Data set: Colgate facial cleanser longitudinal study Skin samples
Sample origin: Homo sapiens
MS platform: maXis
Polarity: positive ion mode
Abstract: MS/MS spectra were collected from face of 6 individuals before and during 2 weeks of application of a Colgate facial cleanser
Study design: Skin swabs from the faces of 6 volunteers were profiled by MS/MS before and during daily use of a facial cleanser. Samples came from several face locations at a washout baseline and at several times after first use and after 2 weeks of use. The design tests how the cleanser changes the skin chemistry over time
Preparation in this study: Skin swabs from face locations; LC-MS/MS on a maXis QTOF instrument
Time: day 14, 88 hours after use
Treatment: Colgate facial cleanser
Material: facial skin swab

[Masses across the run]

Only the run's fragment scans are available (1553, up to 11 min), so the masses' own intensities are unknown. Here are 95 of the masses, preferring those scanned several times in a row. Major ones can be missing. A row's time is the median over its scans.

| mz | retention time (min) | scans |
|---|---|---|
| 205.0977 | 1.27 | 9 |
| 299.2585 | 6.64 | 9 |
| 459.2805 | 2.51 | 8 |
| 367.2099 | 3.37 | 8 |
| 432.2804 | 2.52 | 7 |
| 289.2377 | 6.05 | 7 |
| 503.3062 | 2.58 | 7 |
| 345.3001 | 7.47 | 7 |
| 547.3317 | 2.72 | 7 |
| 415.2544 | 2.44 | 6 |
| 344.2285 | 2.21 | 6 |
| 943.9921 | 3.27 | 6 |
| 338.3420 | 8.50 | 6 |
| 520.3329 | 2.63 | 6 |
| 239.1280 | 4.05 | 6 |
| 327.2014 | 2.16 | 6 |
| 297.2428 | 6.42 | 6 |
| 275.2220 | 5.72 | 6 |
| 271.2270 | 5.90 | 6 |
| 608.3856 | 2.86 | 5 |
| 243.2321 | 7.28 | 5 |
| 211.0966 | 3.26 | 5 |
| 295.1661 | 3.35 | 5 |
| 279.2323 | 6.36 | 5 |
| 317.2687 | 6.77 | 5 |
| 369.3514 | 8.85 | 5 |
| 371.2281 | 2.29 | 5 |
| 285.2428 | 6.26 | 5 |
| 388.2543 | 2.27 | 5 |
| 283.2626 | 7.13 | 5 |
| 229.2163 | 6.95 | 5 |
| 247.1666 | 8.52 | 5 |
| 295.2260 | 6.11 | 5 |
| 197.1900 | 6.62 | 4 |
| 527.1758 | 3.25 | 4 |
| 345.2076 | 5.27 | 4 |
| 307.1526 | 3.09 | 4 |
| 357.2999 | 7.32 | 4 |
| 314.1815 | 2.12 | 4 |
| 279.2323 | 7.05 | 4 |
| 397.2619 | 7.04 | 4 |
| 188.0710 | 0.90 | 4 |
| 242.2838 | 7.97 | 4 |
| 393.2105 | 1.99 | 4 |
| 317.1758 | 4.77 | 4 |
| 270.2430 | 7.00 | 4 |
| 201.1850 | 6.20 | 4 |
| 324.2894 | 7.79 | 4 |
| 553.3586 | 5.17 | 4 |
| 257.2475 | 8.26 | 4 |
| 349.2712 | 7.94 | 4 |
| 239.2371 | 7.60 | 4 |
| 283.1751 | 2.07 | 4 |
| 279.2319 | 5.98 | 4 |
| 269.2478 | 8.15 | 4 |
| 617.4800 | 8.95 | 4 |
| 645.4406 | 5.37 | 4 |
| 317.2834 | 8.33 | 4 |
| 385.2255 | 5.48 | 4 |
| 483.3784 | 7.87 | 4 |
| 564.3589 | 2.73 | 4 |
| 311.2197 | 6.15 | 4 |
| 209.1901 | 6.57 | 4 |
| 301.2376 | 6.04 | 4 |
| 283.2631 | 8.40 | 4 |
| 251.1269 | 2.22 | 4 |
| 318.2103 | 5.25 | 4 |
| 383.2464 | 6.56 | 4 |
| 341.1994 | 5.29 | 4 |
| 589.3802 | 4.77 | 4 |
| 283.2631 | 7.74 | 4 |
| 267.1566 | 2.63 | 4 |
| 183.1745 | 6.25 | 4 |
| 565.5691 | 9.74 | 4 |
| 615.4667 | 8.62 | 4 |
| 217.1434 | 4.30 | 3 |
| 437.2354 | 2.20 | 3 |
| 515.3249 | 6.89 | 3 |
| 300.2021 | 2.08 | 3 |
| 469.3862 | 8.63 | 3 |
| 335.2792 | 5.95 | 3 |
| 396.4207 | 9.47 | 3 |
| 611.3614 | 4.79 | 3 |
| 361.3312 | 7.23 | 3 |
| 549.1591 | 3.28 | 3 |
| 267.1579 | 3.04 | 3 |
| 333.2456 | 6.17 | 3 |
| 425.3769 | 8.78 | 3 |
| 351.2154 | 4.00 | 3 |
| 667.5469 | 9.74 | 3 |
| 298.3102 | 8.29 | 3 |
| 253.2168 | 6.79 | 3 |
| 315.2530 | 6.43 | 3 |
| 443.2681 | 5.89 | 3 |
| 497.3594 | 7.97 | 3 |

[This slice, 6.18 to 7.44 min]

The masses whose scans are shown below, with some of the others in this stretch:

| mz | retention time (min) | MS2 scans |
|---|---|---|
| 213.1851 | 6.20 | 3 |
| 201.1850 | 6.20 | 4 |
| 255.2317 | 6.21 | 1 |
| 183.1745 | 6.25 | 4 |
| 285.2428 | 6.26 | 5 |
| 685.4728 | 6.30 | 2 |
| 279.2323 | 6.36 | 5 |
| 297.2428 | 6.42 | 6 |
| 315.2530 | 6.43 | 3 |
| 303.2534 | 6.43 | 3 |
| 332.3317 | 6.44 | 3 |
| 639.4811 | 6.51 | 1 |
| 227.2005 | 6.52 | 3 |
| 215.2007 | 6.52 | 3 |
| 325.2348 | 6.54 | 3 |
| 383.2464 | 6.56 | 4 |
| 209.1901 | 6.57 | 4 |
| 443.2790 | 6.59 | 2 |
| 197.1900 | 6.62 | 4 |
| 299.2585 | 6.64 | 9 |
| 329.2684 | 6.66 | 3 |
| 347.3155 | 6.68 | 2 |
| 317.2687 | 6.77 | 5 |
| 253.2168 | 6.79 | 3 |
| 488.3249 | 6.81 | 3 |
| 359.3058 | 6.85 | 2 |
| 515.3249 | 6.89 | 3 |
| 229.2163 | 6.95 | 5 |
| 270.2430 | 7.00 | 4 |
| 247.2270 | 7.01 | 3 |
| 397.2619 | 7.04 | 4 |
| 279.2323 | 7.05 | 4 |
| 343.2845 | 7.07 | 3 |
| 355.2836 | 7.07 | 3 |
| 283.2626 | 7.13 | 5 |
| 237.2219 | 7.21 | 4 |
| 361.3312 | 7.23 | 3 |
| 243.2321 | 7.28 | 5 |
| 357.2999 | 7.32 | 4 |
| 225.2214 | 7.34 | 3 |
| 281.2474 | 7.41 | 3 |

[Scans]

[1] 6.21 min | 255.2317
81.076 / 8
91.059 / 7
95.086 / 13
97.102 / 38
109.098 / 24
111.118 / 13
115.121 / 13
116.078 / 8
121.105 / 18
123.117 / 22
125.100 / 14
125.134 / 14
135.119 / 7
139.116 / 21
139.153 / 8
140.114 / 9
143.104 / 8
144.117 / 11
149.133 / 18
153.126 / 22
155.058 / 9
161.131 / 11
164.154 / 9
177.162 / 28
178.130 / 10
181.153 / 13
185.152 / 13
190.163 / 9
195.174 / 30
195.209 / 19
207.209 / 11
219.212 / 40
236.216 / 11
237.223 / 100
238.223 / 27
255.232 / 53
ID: Ion formula C16H31O2+; adduct and structure open. Estimated probability 1.00.
Annotated peaks:
m/z 95.086 C7H11+
m/z 97.102 C7H13+
m/z 123.117 C9H15+
m/z 153.126 C10H17O+
m/z 177.162 C13H21+
m/z 185.152 C11H21O2+ (C5H10 lost)
m/z 195.174 C13H23O+ (C3H8O lost)
m/z 195.209 C14H27+ (C2H4O2 lost)
m/z 207.209 C15H27+ (CH4O2 lost)
m/z 237.223 C16H29O+ (H2O lost)
m/z 255.232 precursor

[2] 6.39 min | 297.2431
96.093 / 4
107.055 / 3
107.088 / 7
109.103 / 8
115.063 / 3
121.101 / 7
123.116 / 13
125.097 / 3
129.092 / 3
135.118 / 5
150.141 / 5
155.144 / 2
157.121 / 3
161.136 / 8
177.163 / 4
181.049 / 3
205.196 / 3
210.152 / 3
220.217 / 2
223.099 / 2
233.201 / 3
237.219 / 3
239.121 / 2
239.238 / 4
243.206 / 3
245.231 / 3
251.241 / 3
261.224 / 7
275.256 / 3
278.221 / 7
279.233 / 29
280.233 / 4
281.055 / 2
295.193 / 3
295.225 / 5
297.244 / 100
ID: Ion formula C18H33O3+; adduct and structure open. Estimated probability 0.93.
Annotated peaks:
m/z 121.101 C9H13+
m/z 123.116 C9H15+
m/z 129.092 C7H13O2+
m/z 135.118 C10H15+
m/z 157.121 C9H17O2+
m/z 177.163 C13H21+
m/z 205.196 C15H25+ (C3H8O3 lost)
m/z 237.219 C16H29O+ (C2H4O2 lost)
m/z 239.238 C16H31O+ (C2H2O2 lost)
m/z 279.233 C18H31O2+ (H2O lost)
m/z 297.244 precursor

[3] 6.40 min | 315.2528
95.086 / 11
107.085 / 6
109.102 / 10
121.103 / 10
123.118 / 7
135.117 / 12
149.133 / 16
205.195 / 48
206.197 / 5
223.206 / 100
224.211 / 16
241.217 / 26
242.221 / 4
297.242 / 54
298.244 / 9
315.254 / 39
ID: Ion formula C18H35O4+; adduct and structure open. Estimated probability 1.00. Likely class: Glycerolipids.
Annotated peaks:
m/z 95.086 C7H11+
m/z 107.085 C8H11+
m/z 109.102 C8H13+
m/z 135.117 C10H15+
m/z 149.133 C11H17+
m/z 205.195 C15H25+
m/z 223.206 C15H27O+ (C3H8O3 lost)
m/z 241.217 C15H29O2+ (C3H6O2 lost)
m/z 297.242 C18H33O3+ (H2O lost)
m/z 315.254 precursor

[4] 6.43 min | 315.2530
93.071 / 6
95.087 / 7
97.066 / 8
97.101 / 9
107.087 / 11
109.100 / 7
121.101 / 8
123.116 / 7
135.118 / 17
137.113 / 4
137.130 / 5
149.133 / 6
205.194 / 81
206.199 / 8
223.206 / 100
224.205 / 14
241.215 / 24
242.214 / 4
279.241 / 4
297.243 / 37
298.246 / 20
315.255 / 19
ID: Ion formula C18H35O4+; adduct and structure open. Estimated probability 1.00. Likely class: Glycerolipids.
Annotated peaks:
m/z 93.071 C7H9+
m/z 95.087 C7H11+
m/z 97.066 C6H9O+
m/z 97.101 C7H13+
m/z 109.100 C8H13+
m/z 121.101 C9H13+
m/z 123.116 C9H15+
m/z 135.118 C10H15+
m/z 149.133 C11H17+
m/z 205.194 C15H25+
m/z 223.206 C15H27O+ (C3H8O3 lost)
m/z 241.215 C15H29O2+ (C3H6O2 lost)
m/z 297.243 C18H33O3+ (H2O lost)
m/z 315.255 precursor

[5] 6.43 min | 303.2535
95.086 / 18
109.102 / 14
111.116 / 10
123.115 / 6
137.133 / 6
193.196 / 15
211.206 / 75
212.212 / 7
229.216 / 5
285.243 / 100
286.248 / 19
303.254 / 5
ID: [M+H]+ of MG 14:0, C17H34O4; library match, given at the level the spectrum supports. Branching and the place of the chain on the backbone are not determined. (monoacylglycerol).
Annotated peaks:
m/z 95.086 C7H11+
m/z 109.102 C8H13+
m/z 111.116 C8H15+
m/z 137.133 C10H17+
m/z 193.196 C14H25+
m/z 211.206 C14H27O+ (C3H8O3 lost)
m/z 229.216 C14H29O2+ (C3H6O2 lost)
m/z 285.243 C17H33O3+ (H2O lost)
m/z 303.254 precursor

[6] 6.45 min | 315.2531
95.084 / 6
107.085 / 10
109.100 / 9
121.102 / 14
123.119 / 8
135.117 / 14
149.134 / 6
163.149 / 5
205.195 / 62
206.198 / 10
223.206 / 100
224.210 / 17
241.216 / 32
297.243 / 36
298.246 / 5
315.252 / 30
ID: Ion formula C18H35O4+; adduct and structure open. Estimated probability 1.00. Likely class: Glycerolipids.
Annotated peaks:
m/z 95.084 C7H11+
m/z 107.085 C8H11+
m/z 109.100 C8H13+
m/z 121.102 C9H13+
m/z 135.117 C10H15+
m/z 163.149 C12H19+
m/z 205.195 C15H25+
m/z 223.206 C15H27O+ (C3H8O3 lost)
m/z 241.216 C15H29O2+ (C3H6O2 lost)
m/z 297.243 C18H33O3+ (H2O lost)
m/z 315.252 precursor

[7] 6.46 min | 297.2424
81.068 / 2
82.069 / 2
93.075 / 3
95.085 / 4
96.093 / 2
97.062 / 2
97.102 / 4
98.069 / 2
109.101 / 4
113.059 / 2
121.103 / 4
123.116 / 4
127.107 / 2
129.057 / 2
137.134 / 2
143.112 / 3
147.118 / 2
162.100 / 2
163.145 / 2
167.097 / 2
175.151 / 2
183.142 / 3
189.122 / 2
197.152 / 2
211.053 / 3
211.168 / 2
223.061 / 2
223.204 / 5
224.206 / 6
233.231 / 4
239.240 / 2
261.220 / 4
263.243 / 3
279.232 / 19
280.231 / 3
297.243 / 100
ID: Ion formula C18H33O3+; adduct and structure open. Estimated probability 1.00.
Annotated peaks:
m/z 81.068 C6H9+
m/z 95.085 C7H11+
m/z 97.102 C7H13+
m/z 109.101 C8H13+
m/z 113.059 C6H9O2+
m/z 123.116 C9H15+
m/z 197.152 C12H21O2+
m/z 211.168 C13H23O2+ (C5H10O lost)
m/z 223.204 C15H27O+ (C3H6O2 lost)
m/z 261.220 C18H29O+ (2 H2O lost)
m/z 279.232 C18H31O2+ (H2O lost)
m/z 297.243 precursor

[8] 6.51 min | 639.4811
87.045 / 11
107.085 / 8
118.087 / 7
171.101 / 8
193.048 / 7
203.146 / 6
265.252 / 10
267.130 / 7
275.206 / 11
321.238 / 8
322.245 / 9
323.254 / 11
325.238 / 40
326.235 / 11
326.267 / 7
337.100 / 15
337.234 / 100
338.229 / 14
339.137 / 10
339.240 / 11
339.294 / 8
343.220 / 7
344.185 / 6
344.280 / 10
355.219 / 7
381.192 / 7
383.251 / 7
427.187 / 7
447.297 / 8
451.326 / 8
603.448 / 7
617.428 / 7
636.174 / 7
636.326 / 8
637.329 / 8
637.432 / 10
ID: Low-mass fragments fit 118.087 C5H12NO2+, 107.085 C8H11+, 87.045 C4H7O2+.

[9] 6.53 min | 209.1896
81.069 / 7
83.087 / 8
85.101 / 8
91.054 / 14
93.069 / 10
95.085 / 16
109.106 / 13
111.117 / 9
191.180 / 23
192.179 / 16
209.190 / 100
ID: Ion formula C14H25O+; adduct and structure open. Estimated probability 0.99.
Annotated peaks:
m/z 81.069 C6H9+
m/z 85.101 C6H13+
m/z 91.054 C7H7+
m/z 93.069 C7H9+
m/z 95.085 C7H11+
m/z 111.117 C8H15+ (C6H10O lost)
m/z 191.180 C14H23+ (H2O lost)
m/z 209.190 precursor
Chance of each structure for C14H24O [M+H]+:
tetradeca-2,13-dienal, C=CCCCCCCCCCC=CC=O: 0.15
not listed: 0.85

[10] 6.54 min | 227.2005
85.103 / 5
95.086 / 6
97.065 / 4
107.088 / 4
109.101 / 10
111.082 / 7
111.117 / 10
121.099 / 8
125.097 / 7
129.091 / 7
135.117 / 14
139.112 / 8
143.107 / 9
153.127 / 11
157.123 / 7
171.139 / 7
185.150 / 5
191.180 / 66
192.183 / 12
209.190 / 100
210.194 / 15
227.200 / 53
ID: [M+H]+ of C14H26O2; a weak lead is delta-Tetradecalactone, CCCCCCCCCC1CCCC(=O)O1 or something close to it. Estimated probability 0.51. Likely class: Lactones.
Annotated peaks:
m/z 95.086 C7H11+
m/z 97.065 C6H9O+
m/z 109.101 C8H13+
m/z 111.117 C8H15+
m/z 125.097 C8H13O+
m/z 129.091 C7H13O2+ (C7H14 lost)
m/z 139.112 C9H15O+ (C5H12O lost)
m/z 143.107 C8H15O2+ (C6H12 lost)
m/z 153.127 C10H17O+ (C4H10O lost)
m/z 157.123 C9H17O2+ (C5H10 lost)
m/z 171.139 C10H19O2+ (C4H8 lost)
m/z 191.180 C14H23+ (2 H2O lost)
m/z 209.190 C14H25O+ (H2O lost)
m/z 227.200 precursor
Chance of each structure for C14H26O2 [M+H]+:
delta-Tetradecalactone, CCCCCCCCCC1CCCC(=O)O1: 0.20
gamma-Tetradecalactone, CCCCCCCCCCC1CCC(=O)O1: 0.07
8-heptyloxocan-2-one, CCCCCCCC1CCCCCC(=O)O1: 0.04
not listed: 0.69

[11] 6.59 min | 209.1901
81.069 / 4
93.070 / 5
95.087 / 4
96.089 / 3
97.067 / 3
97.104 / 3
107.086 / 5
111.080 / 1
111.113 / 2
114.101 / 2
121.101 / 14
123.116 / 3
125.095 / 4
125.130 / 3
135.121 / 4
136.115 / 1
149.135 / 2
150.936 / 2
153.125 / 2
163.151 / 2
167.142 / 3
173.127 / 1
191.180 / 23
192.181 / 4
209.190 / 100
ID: Appears at about the same time as scan 10, and together they fit one molecule, C14H26O2, as [M+H]+ there and [M+H-H2O]+ here. The ion is then C14H25O+.
Annotated peaks:
m/z 81.069 C6H9+
m/z 93.070 C7H9+
m/z 107.086 C8H11+
m/z 111.080 C7H11O+ (C7H14 lost)
m/z 121.101 C9H13+ (C5H12O lost)
m/z 123.116 C9H15+ (C5H10O lost)
m/z 125.095 C8H13O+ (C6H12 lost)
m/z 167.142 C11H19O+ (C3H6 lost)
m/z 191.180 C14H23+ (H2O lost)
m/z 209.190 precursor

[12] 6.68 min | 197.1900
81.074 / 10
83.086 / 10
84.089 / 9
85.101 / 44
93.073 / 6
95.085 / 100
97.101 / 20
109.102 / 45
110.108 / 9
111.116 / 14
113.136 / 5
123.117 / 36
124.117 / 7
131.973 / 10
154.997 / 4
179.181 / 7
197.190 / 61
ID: Ion formula C13H25O+; adduct and structure open. Estimated probability 1.00.
Annotated peaks:
m/z 83.086 C6H11+
m/z 85.101 C6H13+
m/z 95.085 C7H11+
m/z 97.101 C7H13+
m/z 109.102 C8H13+ (C5H12O lost)
m/z 111.116 C8H15+ (C5H10O lost)
m/z 123.117 C9H15+ (C4H10O lost)
m/z 197.190 precursor

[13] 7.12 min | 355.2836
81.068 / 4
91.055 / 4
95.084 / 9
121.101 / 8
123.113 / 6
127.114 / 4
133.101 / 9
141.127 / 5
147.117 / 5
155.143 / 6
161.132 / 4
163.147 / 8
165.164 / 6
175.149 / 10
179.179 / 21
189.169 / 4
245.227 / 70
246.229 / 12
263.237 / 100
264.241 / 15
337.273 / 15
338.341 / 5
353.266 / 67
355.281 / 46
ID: Ion formula C21H39O4+; adduct and structure open. Estimated probability 1.00.
Annotated peaks:
m/z 81.068 C6H9+
m/z 91.055 C7H7+
m/z 121.101 C9H13+
m/z 133.101 C10H13+
m/z 141.127 C9H17O+
m/z 147.117 C11H15+
m/z 155.143 C10H19O+
m/z 161.132 C12H17+
m/z 163.147 C12H19+
m/z 165.164 C12H21+
m/z 175.149 C13H19+
m/z 179.179 C13H23+
m/z 245.227 C18H29+
m/z 263.237 C18H31O+ (C3H8O3 lost)
m/z 337.273 C21H37O3+ (H2O lost)
m/z 355.281 precursor

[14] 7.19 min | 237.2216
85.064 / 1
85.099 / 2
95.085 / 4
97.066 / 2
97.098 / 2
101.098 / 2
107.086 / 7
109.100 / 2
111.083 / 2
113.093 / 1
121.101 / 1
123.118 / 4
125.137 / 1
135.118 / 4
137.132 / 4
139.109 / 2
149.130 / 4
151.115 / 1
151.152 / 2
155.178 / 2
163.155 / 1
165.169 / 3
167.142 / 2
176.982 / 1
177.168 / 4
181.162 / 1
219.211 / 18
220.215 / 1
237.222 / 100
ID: Ion formula C16H29O+; adduct and structure open. Possibly formed in the source. Estimated probability 1.00.
Annotated peaks:
m/z 85.064 C5H9O+
m/z 95.085 C7H11+
m/z 97.066 C6H9O+
m/z 107.086 C8H11+
m/z 109.100 C8H13+
m/z 121.101 C9H13+
m/z 123.118 C9H15+
m/z 137.132 C10H17+
m/z 155.178 C11H23+ (C5H6O lost)
m/z 167.142 C11H19O+ (C5H10 lost)
m/z 219.211 C16H27+ (H2O lost)
m/z 237.222 precursor

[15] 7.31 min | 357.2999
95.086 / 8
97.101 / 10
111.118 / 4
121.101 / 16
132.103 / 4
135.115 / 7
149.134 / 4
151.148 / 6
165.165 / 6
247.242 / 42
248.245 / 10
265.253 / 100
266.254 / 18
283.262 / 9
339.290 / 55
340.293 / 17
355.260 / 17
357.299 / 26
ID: C21H40O4, [M+H]+: MG 18:1 or an isomer (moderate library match). The chain is known only by its carbons and double bonds. Belongs to monoacylglycerol.
Annotated peaks:
m/z 95.086 C7H11+
m/z 97.101 C7H13+
m/z 121.101 C9H13+
m/z 135.115 C10H15+
m/z 151.148 C11H19+
m/z 247.242 C18H31+
m/z 265.253 C18H33O+ (C3H8O3 lost)
m/z 283.262 C18H35O2+ (C3H6O2 lost)
m/z 339.290 C21H39O3+ (H2O lost)
m/z 357.299 precursor

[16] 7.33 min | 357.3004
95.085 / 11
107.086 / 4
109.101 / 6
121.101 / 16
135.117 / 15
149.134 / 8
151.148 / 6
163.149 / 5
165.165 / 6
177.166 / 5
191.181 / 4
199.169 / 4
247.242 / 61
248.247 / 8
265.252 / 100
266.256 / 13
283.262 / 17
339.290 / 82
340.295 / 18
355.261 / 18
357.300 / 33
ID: Tentative: MG 18:1 (C21H40O4, [M+H]+). The chain is known only by its carbons and double bonds. Class: monoacylglycerol.
Annotated peaks:
m/z 95.085 C7H11+
m/z 107.086 C8H11+
m/z 109.101 C8H13+
m/z 121.101 C9H13+
m/z 135.117 C10H15+
m/z 151.148 C11H19+
m/z 163.149 C12H19+
m/z 247.242 C18H31+
m/z 265.252 C18H33O+ (C3H8O3 lost)
m/z 283.262 C18H35O2+ (C3H6O2 lost)
m/z 339.290 C21H39O3+ (H2O lost)
m/z 357.300 precursor

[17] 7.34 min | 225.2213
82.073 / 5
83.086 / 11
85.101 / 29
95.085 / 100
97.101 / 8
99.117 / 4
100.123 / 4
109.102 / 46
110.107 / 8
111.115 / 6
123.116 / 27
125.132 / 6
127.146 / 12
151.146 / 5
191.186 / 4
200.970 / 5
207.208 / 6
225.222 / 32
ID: Ion formula C15H29O+; adduct and structure open. Estimated probability 1.00.
Annotated peaks:
m/z 83.086 C6H11+
m/z 85.101 C6H13+
m/z 95.085 C7H11+
m/z 97.101 C7H13+
m/z 99.117 C7H15+
m/z 109.102 C8H13+
m/z 123.116 C9H15+
m/z 125.132 C9H17+
m/z 225.222 precursor

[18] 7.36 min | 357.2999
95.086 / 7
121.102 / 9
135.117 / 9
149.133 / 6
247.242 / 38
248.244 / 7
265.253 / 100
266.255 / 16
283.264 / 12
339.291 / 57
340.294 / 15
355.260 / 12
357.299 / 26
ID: Tentative: MG 18:1 (C21H40O4, [M+H]+). (monoacylglycerol).
Annotated peaks:
m/z 95.086 C7H11+
m/z 121.102 C9H13+
m/z 135.117 C10H15+
m/z 149.133 C11H17+
m/z 247.242 C18H31+
m/z 265.253 C18H33O+ (C3H8O3 lost)
m/z 283.264 C18H35O2+ (C3H6O2 lost)
m/z 339.291 C21H39O3+ (H2O lost)
m/z 357.299 precursor

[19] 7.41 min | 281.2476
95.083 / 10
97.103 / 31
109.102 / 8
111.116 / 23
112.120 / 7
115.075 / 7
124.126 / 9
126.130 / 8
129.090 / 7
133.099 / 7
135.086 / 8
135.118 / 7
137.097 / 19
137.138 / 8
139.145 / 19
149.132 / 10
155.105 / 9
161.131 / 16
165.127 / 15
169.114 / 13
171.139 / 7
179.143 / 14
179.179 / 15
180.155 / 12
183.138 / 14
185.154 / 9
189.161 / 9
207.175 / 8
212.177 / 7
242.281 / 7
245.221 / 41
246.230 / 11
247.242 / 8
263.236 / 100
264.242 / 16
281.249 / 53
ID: Ion formula C18H33O2+; adduct and structure open. Estimated probability 1.00.
Annotated peaks:
m/z 109.102 C8H13+
m/z 111.116 C8H15+
m/z 115.075 C6H11O2+
m/z 129.090 C7H13O2+
m/z 149.132 C11H17+
m/z 165.127 C11H17O+
m/z 171.139 C10H19O2+
m/z 179.143 C12H19O+
m/z 179.179 C13H23+
m/z 183.138 C11H19O2+ (C7H14 lost)
m/z 185.154 C11H21O2+ (C7H12 lost)
m/z 207.175 C14H23O+ (C4H10O lost)
m/z 263.236 C18H31O+ (H2O lost)
m/z 281.249 precursor

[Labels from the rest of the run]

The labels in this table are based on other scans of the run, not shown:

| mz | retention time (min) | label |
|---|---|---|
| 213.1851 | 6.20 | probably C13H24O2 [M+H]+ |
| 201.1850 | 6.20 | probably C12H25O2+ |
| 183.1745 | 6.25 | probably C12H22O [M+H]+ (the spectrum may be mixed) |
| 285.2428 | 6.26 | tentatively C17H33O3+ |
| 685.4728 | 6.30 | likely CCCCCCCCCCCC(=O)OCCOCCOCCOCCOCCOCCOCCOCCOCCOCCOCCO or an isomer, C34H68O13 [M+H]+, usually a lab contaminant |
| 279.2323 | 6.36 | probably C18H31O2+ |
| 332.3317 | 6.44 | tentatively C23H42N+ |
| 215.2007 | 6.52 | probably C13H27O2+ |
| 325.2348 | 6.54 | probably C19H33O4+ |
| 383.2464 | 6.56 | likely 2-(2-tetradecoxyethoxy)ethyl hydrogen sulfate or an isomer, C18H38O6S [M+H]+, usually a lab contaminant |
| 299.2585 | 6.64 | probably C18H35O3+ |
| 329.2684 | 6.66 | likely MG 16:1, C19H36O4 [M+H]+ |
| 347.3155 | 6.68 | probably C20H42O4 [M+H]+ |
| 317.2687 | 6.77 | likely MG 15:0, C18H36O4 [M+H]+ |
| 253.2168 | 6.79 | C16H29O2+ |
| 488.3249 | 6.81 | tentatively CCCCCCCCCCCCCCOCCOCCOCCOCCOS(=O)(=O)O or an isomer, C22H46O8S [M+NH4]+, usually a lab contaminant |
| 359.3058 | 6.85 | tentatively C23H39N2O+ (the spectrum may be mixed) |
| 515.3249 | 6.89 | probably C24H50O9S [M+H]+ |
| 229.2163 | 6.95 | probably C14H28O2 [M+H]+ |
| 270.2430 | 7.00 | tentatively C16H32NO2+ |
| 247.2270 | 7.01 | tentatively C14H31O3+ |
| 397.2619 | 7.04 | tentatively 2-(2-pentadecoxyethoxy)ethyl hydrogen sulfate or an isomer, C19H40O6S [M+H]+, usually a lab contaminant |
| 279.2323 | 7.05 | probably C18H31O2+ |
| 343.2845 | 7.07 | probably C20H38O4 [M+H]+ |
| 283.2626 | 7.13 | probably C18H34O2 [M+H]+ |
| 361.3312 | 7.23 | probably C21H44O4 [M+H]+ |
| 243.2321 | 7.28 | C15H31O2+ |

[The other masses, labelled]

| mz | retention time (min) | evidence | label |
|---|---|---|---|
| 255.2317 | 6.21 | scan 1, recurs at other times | C16H31O2+ (perhaps background, or a peak's tail) |
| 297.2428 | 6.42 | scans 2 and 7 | C18H33O3+ |
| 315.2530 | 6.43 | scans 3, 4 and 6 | C18H35O4+ |
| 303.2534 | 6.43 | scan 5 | putatively MG 14:0, C17H34O4 [M+H]+ |
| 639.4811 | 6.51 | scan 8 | unknown |
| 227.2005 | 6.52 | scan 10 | tentatively delta-Tetradecalactone or an isomer, C14H26O2 [M+H]+ |
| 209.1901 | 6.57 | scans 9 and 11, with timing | probably [M+H-H2O]+ of the molecule that gives 227.2005 (tentatively delta-Tetradecalactone or an isomer) |
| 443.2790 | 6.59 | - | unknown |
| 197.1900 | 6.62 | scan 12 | C13H25O+ |
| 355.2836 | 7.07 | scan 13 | C21H39O4+ |
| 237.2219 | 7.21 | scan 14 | C16H29O+ |
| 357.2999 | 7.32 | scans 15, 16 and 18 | tentatively MG 18:1 or an isomer, C21H40O4 [M+H]+ |
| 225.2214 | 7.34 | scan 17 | C15H29O+ |
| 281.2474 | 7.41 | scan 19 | C18H33O2+ |

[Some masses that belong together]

- At 6.52 min, 2 masses probably come from one molecule, tentatively delta-Tetradecalactone or an isomer (C14H26O2): 227.2005 [M+H]+ and 209.1901 [M+H-H2O]+.